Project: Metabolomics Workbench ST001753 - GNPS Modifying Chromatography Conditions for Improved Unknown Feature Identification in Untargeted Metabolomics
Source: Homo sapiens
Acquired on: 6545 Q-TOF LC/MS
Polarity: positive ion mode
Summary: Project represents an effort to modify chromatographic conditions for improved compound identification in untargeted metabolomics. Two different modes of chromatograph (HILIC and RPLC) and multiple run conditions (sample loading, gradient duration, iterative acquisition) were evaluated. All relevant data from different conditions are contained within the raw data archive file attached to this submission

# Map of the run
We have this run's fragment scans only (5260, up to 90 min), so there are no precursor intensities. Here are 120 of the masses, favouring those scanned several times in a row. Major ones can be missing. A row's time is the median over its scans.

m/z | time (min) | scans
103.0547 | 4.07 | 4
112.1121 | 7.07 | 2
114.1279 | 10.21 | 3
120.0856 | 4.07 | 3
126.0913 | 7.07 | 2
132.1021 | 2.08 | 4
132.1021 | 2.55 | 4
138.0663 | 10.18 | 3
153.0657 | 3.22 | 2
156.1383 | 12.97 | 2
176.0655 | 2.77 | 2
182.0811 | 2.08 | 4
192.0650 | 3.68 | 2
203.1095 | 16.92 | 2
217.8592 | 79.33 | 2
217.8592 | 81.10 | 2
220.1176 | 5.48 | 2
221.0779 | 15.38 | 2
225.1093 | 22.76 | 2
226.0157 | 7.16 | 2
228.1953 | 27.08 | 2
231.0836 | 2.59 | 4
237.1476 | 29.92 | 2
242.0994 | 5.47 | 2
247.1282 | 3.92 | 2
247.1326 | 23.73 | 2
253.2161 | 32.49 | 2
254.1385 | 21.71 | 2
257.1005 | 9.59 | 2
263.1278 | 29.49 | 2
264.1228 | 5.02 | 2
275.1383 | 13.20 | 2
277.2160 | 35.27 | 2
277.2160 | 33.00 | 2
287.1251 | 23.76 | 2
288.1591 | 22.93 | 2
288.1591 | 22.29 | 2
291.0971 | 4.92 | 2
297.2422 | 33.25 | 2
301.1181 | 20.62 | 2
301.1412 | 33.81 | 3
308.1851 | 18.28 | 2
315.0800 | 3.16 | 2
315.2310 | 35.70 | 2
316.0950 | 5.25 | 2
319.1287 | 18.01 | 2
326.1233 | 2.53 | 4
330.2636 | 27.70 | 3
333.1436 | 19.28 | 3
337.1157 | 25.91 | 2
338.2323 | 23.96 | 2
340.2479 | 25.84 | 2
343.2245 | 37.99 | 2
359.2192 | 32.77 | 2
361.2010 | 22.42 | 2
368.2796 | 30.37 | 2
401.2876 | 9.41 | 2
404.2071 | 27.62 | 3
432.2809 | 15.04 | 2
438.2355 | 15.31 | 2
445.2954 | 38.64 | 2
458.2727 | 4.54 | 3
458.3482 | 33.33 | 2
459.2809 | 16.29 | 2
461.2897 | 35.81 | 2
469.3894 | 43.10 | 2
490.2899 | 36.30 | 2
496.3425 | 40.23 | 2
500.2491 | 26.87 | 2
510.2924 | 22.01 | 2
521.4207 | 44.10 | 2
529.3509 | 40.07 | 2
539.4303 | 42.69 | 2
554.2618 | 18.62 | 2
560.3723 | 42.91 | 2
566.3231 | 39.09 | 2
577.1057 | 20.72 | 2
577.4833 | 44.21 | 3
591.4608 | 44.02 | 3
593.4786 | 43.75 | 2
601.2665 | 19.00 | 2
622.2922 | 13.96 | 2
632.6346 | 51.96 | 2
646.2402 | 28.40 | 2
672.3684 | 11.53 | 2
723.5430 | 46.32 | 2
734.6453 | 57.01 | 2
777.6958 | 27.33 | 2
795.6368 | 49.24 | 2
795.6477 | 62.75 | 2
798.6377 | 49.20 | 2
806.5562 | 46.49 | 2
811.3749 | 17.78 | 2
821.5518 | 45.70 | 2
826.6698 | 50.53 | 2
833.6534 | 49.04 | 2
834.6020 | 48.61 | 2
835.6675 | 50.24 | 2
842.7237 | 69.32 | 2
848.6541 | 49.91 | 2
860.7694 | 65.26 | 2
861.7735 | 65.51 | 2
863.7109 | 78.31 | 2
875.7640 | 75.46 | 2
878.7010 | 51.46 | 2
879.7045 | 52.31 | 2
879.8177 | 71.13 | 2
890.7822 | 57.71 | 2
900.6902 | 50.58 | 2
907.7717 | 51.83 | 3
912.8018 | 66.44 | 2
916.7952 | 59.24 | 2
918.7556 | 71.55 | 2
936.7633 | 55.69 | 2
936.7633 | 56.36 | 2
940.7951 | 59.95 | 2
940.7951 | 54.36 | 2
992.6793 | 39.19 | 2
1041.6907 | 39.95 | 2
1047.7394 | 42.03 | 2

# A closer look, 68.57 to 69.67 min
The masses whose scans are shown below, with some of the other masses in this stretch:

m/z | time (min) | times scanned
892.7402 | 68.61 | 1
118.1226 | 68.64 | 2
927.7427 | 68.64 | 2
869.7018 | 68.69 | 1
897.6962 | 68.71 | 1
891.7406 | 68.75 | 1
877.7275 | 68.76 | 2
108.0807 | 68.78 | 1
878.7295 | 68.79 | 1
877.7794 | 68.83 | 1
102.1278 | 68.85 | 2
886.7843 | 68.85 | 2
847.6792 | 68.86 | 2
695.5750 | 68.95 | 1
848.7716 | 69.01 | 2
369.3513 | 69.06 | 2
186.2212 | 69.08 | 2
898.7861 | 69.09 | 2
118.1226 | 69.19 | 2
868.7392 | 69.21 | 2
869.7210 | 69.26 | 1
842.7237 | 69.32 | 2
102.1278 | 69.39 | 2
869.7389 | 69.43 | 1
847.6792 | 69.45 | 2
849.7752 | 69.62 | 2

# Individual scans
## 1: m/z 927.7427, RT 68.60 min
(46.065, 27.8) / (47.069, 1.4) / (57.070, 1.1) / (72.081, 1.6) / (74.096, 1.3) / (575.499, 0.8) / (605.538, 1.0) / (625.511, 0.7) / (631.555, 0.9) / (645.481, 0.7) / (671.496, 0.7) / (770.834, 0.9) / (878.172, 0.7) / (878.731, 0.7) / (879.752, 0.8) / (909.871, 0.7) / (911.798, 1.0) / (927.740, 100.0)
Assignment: Fragments with one fitting formula: 72.081 C4H10N+, 46.065 C2H8N+.

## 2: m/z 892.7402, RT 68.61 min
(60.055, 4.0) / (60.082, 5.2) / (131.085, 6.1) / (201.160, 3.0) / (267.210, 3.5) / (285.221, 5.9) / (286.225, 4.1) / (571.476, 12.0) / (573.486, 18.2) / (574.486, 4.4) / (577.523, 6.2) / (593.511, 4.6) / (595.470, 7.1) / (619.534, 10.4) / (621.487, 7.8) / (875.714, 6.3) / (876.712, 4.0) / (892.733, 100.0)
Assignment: Composition C57H98NO6+; not identified further. Confidence 0.98. Class: Glycerolipids.
Peak assignments:
- m/z 131.085 C10H11+
- m/z 267.210 C20H27+
- m/z 285.221 C20H29O+
- m/z 571.476 C40H61NO+•
- m/z 573.486 C37H65O4+
- m/z 577.523 C40H67NO+•
- m/z 593.511 C37H69O5+
- m/z 595.470 C39H63O4+
- m/z 621.487 C41H65O4+
- m/z 875.714 C57H95O6+
- m/z 892.733 precursor

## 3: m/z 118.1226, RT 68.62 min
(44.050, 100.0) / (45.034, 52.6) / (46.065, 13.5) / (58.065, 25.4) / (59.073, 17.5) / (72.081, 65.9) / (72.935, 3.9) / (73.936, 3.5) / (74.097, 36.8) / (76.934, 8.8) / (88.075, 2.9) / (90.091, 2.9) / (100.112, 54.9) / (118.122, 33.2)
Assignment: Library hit: N,N-Diethylethanolamine; C6H15NO; [M+H]+; CCN(CC)CCO.
Peak assignments:
- m/z 44.050 C2H6N+
- m/z 45.034 C2H5O+
- m/z 46.065 C2H8N+
- m/z 58.065 C3H8N+
- m/z 72.081 C4H10N+
- m/z 74.097 C4H12N+
- m/z 100.112 C6H14N+
- m/z 118.122 precursor

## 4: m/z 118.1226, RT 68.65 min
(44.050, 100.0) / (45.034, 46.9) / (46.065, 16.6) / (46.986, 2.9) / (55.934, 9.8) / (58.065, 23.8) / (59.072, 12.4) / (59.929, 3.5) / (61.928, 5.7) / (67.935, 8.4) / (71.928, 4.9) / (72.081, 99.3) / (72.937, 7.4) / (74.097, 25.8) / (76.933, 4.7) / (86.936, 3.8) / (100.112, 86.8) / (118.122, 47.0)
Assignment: [M+H]+ of N,N-Diethylethanolamine (C6H15NO); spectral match. CCN(CC)CCO.
Peak assignments:
- m/z 44.050 C2H6N+
- m/z 45.034 C2H5O+
- m/z 46.065 C2H8N+
- m/z 58.065 C3H8N+
- m/z 72.081 C4H10N+
- m/z 74.097 C4H12N+
- m/z 100.112 C6H14N+
- m/z 118.122 precursor

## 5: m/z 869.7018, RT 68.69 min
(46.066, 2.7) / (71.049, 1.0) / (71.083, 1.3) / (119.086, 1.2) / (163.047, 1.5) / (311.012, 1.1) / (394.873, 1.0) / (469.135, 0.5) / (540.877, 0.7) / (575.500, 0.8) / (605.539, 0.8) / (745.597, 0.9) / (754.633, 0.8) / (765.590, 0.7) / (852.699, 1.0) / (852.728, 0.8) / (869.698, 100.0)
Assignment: Ion formula probably C53H98KO6+. This ion alone may not settle the call.

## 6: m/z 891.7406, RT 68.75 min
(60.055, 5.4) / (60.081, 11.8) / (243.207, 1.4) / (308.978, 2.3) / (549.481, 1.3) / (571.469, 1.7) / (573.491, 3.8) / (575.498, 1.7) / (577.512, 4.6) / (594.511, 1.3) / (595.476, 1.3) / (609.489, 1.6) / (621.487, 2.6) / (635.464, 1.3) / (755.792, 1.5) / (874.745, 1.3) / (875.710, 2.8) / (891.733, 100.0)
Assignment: Fragments with one fitting formula: 60.081 C3H10N+.

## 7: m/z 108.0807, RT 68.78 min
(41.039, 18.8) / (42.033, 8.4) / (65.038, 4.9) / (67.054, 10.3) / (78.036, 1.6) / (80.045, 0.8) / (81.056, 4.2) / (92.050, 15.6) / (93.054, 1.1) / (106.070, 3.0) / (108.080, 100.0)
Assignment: Composition C7H10N+; not identified further. Confidence 1.00.
Peak assignments:
- m/z 41.039 C3H5+
- m/z 42.033 C2H4N+
- m/z 65.038 C5H5+
- m/z 67.054 C5H7+
- m/z 92.050 C6H6N+
- m/z 108.080 precursor

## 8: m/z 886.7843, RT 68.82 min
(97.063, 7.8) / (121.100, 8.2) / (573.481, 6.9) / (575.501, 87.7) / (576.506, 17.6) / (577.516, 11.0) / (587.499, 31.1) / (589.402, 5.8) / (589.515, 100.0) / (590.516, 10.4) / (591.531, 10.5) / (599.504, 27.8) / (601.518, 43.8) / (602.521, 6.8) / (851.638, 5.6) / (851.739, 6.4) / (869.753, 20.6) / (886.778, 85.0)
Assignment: Level 3: TG 53:4 | C56H100O6 | [M+NH4]+.
Peak assignments:
- m/z 575.501 C37H67O4+
- m/z 577.516 C37H69O4+
- m/z 589.515 C38H69O4+
- m/z 591.531 C38H71O4+
- m/z 599.504 C39H67O4+
- m/z 601.518 C39H69O4+
- m/z 869.753 C56H101O6+
- m/z 886.778 precursor

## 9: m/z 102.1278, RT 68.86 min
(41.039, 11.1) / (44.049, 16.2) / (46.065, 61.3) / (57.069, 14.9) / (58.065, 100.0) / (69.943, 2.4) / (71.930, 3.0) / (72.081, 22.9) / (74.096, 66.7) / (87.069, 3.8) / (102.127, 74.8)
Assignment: [M+H]+ of C6H15N; a weak lead is Triethylamine, CCN(CC)CC or something close to it. Confidence 0.50. Class: Organonitrogen compounds.
Peak assignments:
- m/z 41.039 C3H5+
- m/z 44.049 C2H6N+
- m/z 46.065 C2H8N+
- m/z 57.069 C4H9+
- m/z 58.065 C3H8N+
- m/z 72.081 C4H10N+
- m/z 74.096 C4H12N+
- m/z 102.127 precursor
Candidates for C6H15N [M+H]+, with the chance of each:
- Triethylamine, CCN(CC)CC 0.48
- something else 0.52

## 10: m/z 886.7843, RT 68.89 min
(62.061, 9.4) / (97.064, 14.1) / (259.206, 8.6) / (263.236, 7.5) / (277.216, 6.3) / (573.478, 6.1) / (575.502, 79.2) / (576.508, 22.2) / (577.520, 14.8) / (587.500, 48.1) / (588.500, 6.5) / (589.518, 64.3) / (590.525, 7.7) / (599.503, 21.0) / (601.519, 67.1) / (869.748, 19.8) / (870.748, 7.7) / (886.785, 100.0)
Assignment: Composition C56H104NO6+; not identified further. Confidence 0.99.
Peak assignments:
- m/z 97.064 C6H9O+
- m/z 259.206 C18H27O+
- m/z 263.236 C18H31O+
- m/z 277.216 C18H29O2+
- m/z 575.502 C37H67O4+
- m/z 577.520 C37H69O4+
- m/z 587.500 C38H67O4+
- m/z 588.500 C37H66NO4+
- m/z 589.518 C38H69O4+
- m/z 599.503 C39H67O4+
- m/z 601.519 C39H69O4+
- m/z 886.785 precursor

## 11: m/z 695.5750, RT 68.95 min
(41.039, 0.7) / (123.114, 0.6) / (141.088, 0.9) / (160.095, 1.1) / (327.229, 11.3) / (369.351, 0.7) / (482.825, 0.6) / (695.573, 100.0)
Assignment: Likely the lipid CE 20:4 (C47H76O2, [M+Na]+). Confidence 0.75.
Peak assignments:
- m/z 41.039 C3H5+
- m/z 141.088 C6H14NaO2+
- m/z 327.229 C20H32NaO2+
- m/z 369.351 C27H45+
- m/z 695.573 precursor

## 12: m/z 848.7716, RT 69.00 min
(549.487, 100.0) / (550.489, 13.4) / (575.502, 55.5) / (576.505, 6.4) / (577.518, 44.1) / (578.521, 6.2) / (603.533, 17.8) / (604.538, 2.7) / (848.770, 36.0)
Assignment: Level 3: TG 50:2 | C53H98O6 | [M+NH4]+.
Peak assignments:
- m/z 549.487 C35H65O4+
- m/z 575.502 C37H67O4+
- m/z 577.518 C37H69O4+
- m/z 603.533 C39H71O4+
- m/z 848.770 precursor

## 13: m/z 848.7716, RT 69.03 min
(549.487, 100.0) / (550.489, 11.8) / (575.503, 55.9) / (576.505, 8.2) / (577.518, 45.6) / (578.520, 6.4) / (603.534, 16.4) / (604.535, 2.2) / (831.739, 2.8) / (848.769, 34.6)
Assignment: triacylglycerol; TG 50:2; C53H98O6; [M+NH4]+.
Peak assignments:
- m/z 549.487 C35H65O4+
- m/z 575.503 C37H67O4+
- m/z 577.518 C37H69O4+
- m/z 603.534 C39H71O4+
- m/z 848.769 precursor

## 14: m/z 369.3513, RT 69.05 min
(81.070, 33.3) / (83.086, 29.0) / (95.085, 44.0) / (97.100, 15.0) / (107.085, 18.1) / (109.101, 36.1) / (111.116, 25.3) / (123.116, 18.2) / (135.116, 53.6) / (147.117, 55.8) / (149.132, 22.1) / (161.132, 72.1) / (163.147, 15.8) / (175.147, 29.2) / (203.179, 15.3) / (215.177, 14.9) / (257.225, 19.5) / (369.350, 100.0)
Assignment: Composition C27H45+; not identified further. Confidence 1.00.
Peak assignments:
- m/z 81.070 C6H9+
- m/z 83.086 C6H11+
- m/z 95.085 C7H11+
- m/z 97.100 C7H13+
- m/z 107.085 C8H11+
- m/z 109.101 C8H13+
- m/z 111.116 C8H15+
- m/z 123.116 C9H15+
- m/z 135.116 C10H15+
- m/z 147.117 C11H15+
- m/z 149.132 C11H17+
- m/z 161.132 C12H17+
- m/z 163.147 C12H19+
- m/z 175.147 C13H19+
- m/z 203.179 C15H23+
- m/z 257.225 C19H29+
- m/z 369.350 precursor

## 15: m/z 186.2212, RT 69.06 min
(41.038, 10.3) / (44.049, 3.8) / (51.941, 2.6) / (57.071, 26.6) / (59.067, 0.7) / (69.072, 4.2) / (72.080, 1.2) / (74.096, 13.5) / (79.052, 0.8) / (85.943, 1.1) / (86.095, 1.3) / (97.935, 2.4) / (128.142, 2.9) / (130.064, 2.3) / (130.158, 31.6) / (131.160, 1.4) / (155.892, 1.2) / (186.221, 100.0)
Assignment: Composition C12H28N+; not identified further. Confidence 1.00. Class: Organonitrogen compounds.
Peak assignments:
- m/z 41.038 C3H5+
- m/z 44.049 C2H6N+
- m/z 57.071 C4H9+
- m/z 74.096 C4H12N+
- m/z 130.158 C8H20N+
- m/z 186.221 precursor

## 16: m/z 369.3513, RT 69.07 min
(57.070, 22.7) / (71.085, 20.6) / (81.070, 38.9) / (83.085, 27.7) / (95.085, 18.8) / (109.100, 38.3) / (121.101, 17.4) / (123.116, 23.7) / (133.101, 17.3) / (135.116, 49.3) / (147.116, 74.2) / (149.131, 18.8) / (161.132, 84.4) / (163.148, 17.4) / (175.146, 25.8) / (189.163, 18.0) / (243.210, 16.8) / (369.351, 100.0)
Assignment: Composition C27H45+; not identified further. Confidence 1.00.
Peak assignments:
- m/z 57.070 C4H9+
- m/z 71.085 C5H11+
- m/z 81.070 C6H9+
- m/z 83.085 C6H11+
- m/z 95.085 C7H11+
- m/z 109.100 C8H13+
- m/z 121.101 C9H13+
- m/z 123.116 C9H15+
- m/z 133.101 C10H13+
- m/z 135.116 C10H15+
- m/z 147.116 C11H15+
- m/z 149.131 C11H17+
- m/z 161.132 C12H17+
- m/z 163.148 C12H19+
- m/z 189.163 C14H21+
- m/z 243.210 C18H27+
- m/z 369.351 precursor

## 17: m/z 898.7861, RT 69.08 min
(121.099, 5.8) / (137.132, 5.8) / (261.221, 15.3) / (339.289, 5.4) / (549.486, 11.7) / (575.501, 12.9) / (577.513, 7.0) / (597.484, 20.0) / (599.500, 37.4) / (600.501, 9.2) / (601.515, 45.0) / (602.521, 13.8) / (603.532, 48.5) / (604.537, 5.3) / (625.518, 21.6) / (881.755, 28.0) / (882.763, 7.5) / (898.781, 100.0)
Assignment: [M+NH4]+ of TG 54:5, C57H100O6 (rule-based lipid annotation).
Peak assignments:
- m/z 137.132 C10H17+
- m/z 261.221 C18H29O+
- m/z 339.289 C21H39O3+
- m/z 549.486 C35H65O4+
- m/z 575.501 C37H67O4+
- m/z 597.484 C39H65O4+
- m/z 599.500 C39H67O4+
- m/z 601.515 C39H69O4+
- m/z 603.532 C39H71O4+
- m/z 625.518 C41H69O4+
- m/z 881.755 C57H101O6+
- m/z 882.763 C57H102O6+•
- m/z 898.781 precursor

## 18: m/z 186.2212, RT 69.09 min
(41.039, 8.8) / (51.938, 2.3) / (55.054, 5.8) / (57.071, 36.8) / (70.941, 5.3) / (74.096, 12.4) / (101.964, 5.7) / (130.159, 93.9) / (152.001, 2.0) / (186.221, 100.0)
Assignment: Composition C12H28N+; not identified further. Confidence 1.00.
Peak assignments:
- m/z 41.039 C3H5+
- m/z 55.054 C4H7+
- m/z 57.071 C4H9+
- m/z 74.096 C4H12N+
- m/z 130.159 C8H20N+
- m/z 186.221 precursor

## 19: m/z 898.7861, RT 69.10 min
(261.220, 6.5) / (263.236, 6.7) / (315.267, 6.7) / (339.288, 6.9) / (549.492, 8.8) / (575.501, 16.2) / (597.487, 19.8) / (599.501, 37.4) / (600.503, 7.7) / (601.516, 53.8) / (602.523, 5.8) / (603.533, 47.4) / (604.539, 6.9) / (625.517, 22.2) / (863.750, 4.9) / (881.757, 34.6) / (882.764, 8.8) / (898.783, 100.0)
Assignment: Level 3: TG 54:5 | C57H100O6 | [M+NH4]+.
Peak assignments:
- m/z 261.220 C18H29O+
- m/z 263.236 C18H31O+
- m/z 315.267 C22H35O+
- m/z 339.288 C21H39O3+
- m/z 549.492 C38H63NO+•
- m/z 575.501 C37H67O4+
- m/z 597.487 C39H65O4+
- m/z 599.501 C39H67O4+
- m/z 601.516 C39H69O4+
- m/z 602.523 C39H70O4+•
- m/z 603.533 C39H71O4+
- m/z 625.517 C41H69O4+
- m/z 863.750 C57H99O5+
- m/z 881.757 C57H101O6+
- m/z 882.764 C57H102O6+•
- m/z 898.783 precursor

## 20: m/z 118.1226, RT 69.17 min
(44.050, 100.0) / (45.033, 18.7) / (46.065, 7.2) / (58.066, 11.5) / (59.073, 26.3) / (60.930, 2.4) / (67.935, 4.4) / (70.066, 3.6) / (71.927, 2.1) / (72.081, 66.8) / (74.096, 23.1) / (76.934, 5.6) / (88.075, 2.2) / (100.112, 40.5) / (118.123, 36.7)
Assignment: Putatively N,N-Diethylethanolamine (C6H15NO, [M+H]+): CCN(CC)CCO.
Peak assignments:
- m/z 44.050 C2H6N+
- m/z 45.033 C2H5O+
- m/z 46.065 C2H8N+
- m/z 58.066 C3H8N+
- m/z 72.081 C4H10N+
- m/z 74.096 C4H12N+
- m/z 100.112 C6H14N+
- m/z 118.123 precursor

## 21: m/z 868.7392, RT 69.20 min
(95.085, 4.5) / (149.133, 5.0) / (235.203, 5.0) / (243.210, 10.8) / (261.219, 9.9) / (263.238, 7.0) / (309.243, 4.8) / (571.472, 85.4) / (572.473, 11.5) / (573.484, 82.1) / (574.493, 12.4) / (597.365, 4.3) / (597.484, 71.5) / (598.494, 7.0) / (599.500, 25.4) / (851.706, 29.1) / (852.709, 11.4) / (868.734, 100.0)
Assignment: Lipid: TG 52:6 (C55H94O6, [M+NH4]+).
Peak assignments:
- m/z 95.085 C7H11+
- m/z 149.133 C11H17+
- m/z 243.210 C18H27+
- m/z 263.238 C18H31O+
- m/z 309.243 C19H33O3+
- m/z 571.472 C37H63O4+
- m/z 573.484 C37H65O4+
- m/z 574.493 C37H66O4+•
- m/z 597.484 C39H65O4+
- m/z 599.500 C39H67O4+
- m/z 868.734 precursor

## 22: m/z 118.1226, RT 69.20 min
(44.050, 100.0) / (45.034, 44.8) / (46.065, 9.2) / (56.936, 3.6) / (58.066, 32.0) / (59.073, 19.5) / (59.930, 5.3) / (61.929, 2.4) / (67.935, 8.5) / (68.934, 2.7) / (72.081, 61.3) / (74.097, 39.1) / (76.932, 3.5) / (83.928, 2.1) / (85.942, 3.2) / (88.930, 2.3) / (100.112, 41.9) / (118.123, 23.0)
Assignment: N,N-Diethylethanolamine, C6H15NO, [M+H]+, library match (level 2). SMILES CCN(CC)CCO.
Peak assignments:
- m/z 44.050 C2H6N+
- m/z 45.034 C2H5O+
- m/z 46.065 C2H8N+
- m/z 58.066 C3H8N+
- m/z 72.081 C4H10N+
- m/z 74.097 C4H12N+
- m/z 100.112 C6H14N+
- m/z 118.123 precursor

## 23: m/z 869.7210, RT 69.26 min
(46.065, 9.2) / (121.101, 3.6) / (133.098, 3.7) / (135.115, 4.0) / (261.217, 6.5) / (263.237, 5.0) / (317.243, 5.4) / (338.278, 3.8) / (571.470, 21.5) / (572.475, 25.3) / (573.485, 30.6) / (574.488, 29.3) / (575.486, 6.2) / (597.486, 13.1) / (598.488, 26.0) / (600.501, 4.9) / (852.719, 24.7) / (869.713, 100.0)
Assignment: Fragments with one fitting formula: 121.101 C9H13+, 46.065 C2H8N+.

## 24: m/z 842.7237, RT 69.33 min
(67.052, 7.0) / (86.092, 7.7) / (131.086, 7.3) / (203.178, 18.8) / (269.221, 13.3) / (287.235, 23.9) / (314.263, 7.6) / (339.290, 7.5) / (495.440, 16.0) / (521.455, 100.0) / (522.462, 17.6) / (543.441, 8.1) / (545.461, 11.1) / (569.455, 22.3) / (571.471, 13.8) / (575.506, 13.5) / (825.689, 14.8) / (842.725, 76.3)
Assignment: Likely formula C53H92O6 ([M+NH4]+, ion C53H96NO6+). Confidence 0.93.
Peak assignments:
- m/z 131.086 C10H11+
- m/z 203.178 C15H23+
- m/z 287.235 C20H31O+
- m/z 339.290 C21H39O3+
- m/z 495.440 C31H59O4+
- m/z 521.455 C33H61O4+
- m/z 543.441 C35H59O4+
- m/z 569.455 C37H61O4+
- m/z 571.471 C37H63O4+
- m/z 842.725 precursor

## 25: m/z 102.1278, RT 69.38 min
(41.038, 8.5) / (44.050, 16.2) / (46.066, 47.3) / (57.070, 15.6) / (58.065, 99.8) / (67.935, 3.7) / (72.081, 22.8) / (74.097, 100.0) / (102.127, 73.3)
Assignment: [M+H]+ of C6H15N; a weak lead is Triethylamine, CCN(CC)CC or something close to it. Confidence 0.50. Class: Organonitrogen compounds.
Peak assignments:
- m/z 41.038 C3H5+
- m/z 44.050 C2H6N+
- m/z 46.066 C2H8N+
- m/z 57.070 C4H9+
- m/z 58.065 C3H8N+
- m/z 72.081 C4H10N+
- m/z 74.097 C4H12N+
- m/z 102.127 precursor
Candidates for C6H15N [M+H]+, with the chance of each:
- Triethylamine, CCN(CC)CC 0.47
- something else 0.53

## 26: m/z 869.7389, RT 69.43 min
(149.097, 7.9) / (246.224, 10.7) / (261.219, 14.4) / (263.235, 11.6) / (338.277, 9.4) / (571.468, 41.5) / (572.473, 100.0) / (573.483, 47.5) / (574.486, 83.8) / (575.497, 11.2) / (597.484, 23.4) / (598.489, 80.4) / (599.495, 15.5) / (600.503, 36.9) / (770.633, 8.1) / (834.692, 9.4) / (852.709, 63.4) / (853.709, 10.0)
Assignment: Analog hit: TG 52:6 | [M+NH4]+ | delta +0.9952 | +N -CH. Formula C54H93NO6, [M+NH4]+. Treat the relationship as a lead only.
Peak assignments:
- m/z 263.235 C18H31O+
- m/z 571.468 C32H63N2O6+
- m/z 573.483 C32H65N2O6+
- m/z 575.497 C32H67N2O6+
- m/z 852.709 C54H94NO6+

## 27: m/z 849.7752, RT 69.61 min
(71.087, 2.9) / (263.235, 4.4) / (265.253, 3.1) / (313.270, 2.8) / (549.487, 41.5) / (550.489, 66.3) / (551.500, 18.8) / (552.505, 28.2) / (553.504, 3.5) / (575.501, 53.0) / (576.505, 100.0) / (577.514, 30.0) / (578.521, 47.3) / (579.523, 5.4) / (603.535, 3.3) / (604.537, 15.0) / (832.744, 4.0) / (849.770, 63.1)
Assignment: Composition C53H102NO6+; not identified further. The selected precursor is its M+1 isotope peak.

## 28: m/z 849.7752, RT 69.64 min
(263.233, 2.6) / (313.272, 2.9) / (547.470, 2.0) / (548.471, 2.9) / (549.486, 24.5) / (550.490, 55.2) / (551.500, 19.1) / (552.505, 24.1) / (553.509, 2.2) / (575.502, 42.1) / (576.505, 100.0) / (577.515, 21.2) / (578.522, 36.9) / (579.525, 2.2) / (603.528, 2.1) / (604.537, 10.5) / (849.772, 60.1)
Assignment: Composition C53H102NO6+; not identified further. The selected precursor is its M+1 isotope peak.

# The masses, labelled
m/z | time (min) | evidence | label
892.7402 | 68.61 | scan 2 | C57H98NO6+
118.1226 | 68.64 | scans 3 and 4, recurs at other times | putatively N,N-Diethylethanolamine, C6H15NO [M+H]+, usually a lab contaminant (perhaps background, or a peak's tail)
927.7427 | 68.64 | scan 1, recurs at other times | unknown (perhaps background, or a peak's tail)
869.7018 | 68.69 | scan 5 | tentatively C53H98KO6+
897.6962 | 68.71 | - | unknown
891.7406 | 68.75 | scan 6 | unknown
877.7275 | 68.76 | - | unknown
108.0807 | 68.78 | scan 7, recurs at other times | C7H10N+ (perhaps background, or a peak's tail)
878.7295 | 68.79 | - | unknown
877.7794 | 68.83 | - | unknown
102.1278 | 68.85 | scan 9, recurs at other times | tentatively Triethylamine or an isomer, C6H15N [M+H]+, usually a lab contaminant (perhaps background, or a peak's tail)
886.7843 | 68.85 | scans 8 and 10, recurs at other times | TG 53:4, C56H100O6 [M+NH4]+ (perhaps background, or a peak's tail)
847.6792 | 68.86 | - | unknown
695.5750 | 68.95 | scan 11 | likely CE 20:4, C47H76O2 [M+Na]+
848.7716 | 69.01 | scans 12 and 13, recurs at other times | TG 50:2, C53H98O6 [M+NH4]+ (perhaps background, or a peak's tail)
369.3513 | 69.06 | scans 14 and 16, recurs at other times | C27H45+ (perhaps background, or a peak's tail)
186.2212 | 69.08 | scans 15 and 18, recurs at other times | C12H28N+ (perhaps background, or a peak's tail)
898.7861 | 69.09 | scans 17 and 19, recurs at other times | TG 54:5, C57H100O6 [M+NH4]+ (perhaps background, or a peak's tail)
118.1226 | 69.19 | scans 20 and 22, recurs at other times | putatively N,N-Diethylethanolamine, C6H15NO [M+H]+, usually a lab contaminant (perhaps background, or a peak's tail)
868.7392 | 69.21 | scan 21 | TG 52:6, C55H94O6 [M+NH4]+
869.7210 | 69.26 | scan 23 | unknown
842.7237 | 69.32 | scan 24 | probably C53H92O6 [M+NH4]+
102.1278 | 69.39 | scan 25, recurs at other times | tentatively Triethylamine or an isomer, C6H15N [M+H]+, usually a lab contaminant (perhaps background, or a peak's tail)
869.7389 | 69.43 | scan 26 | probably C54H93NO6 [M+NH4]+
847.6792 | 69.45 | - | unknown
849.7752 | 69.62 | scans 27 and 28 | perhaps an isotope peak of C53H102NO6+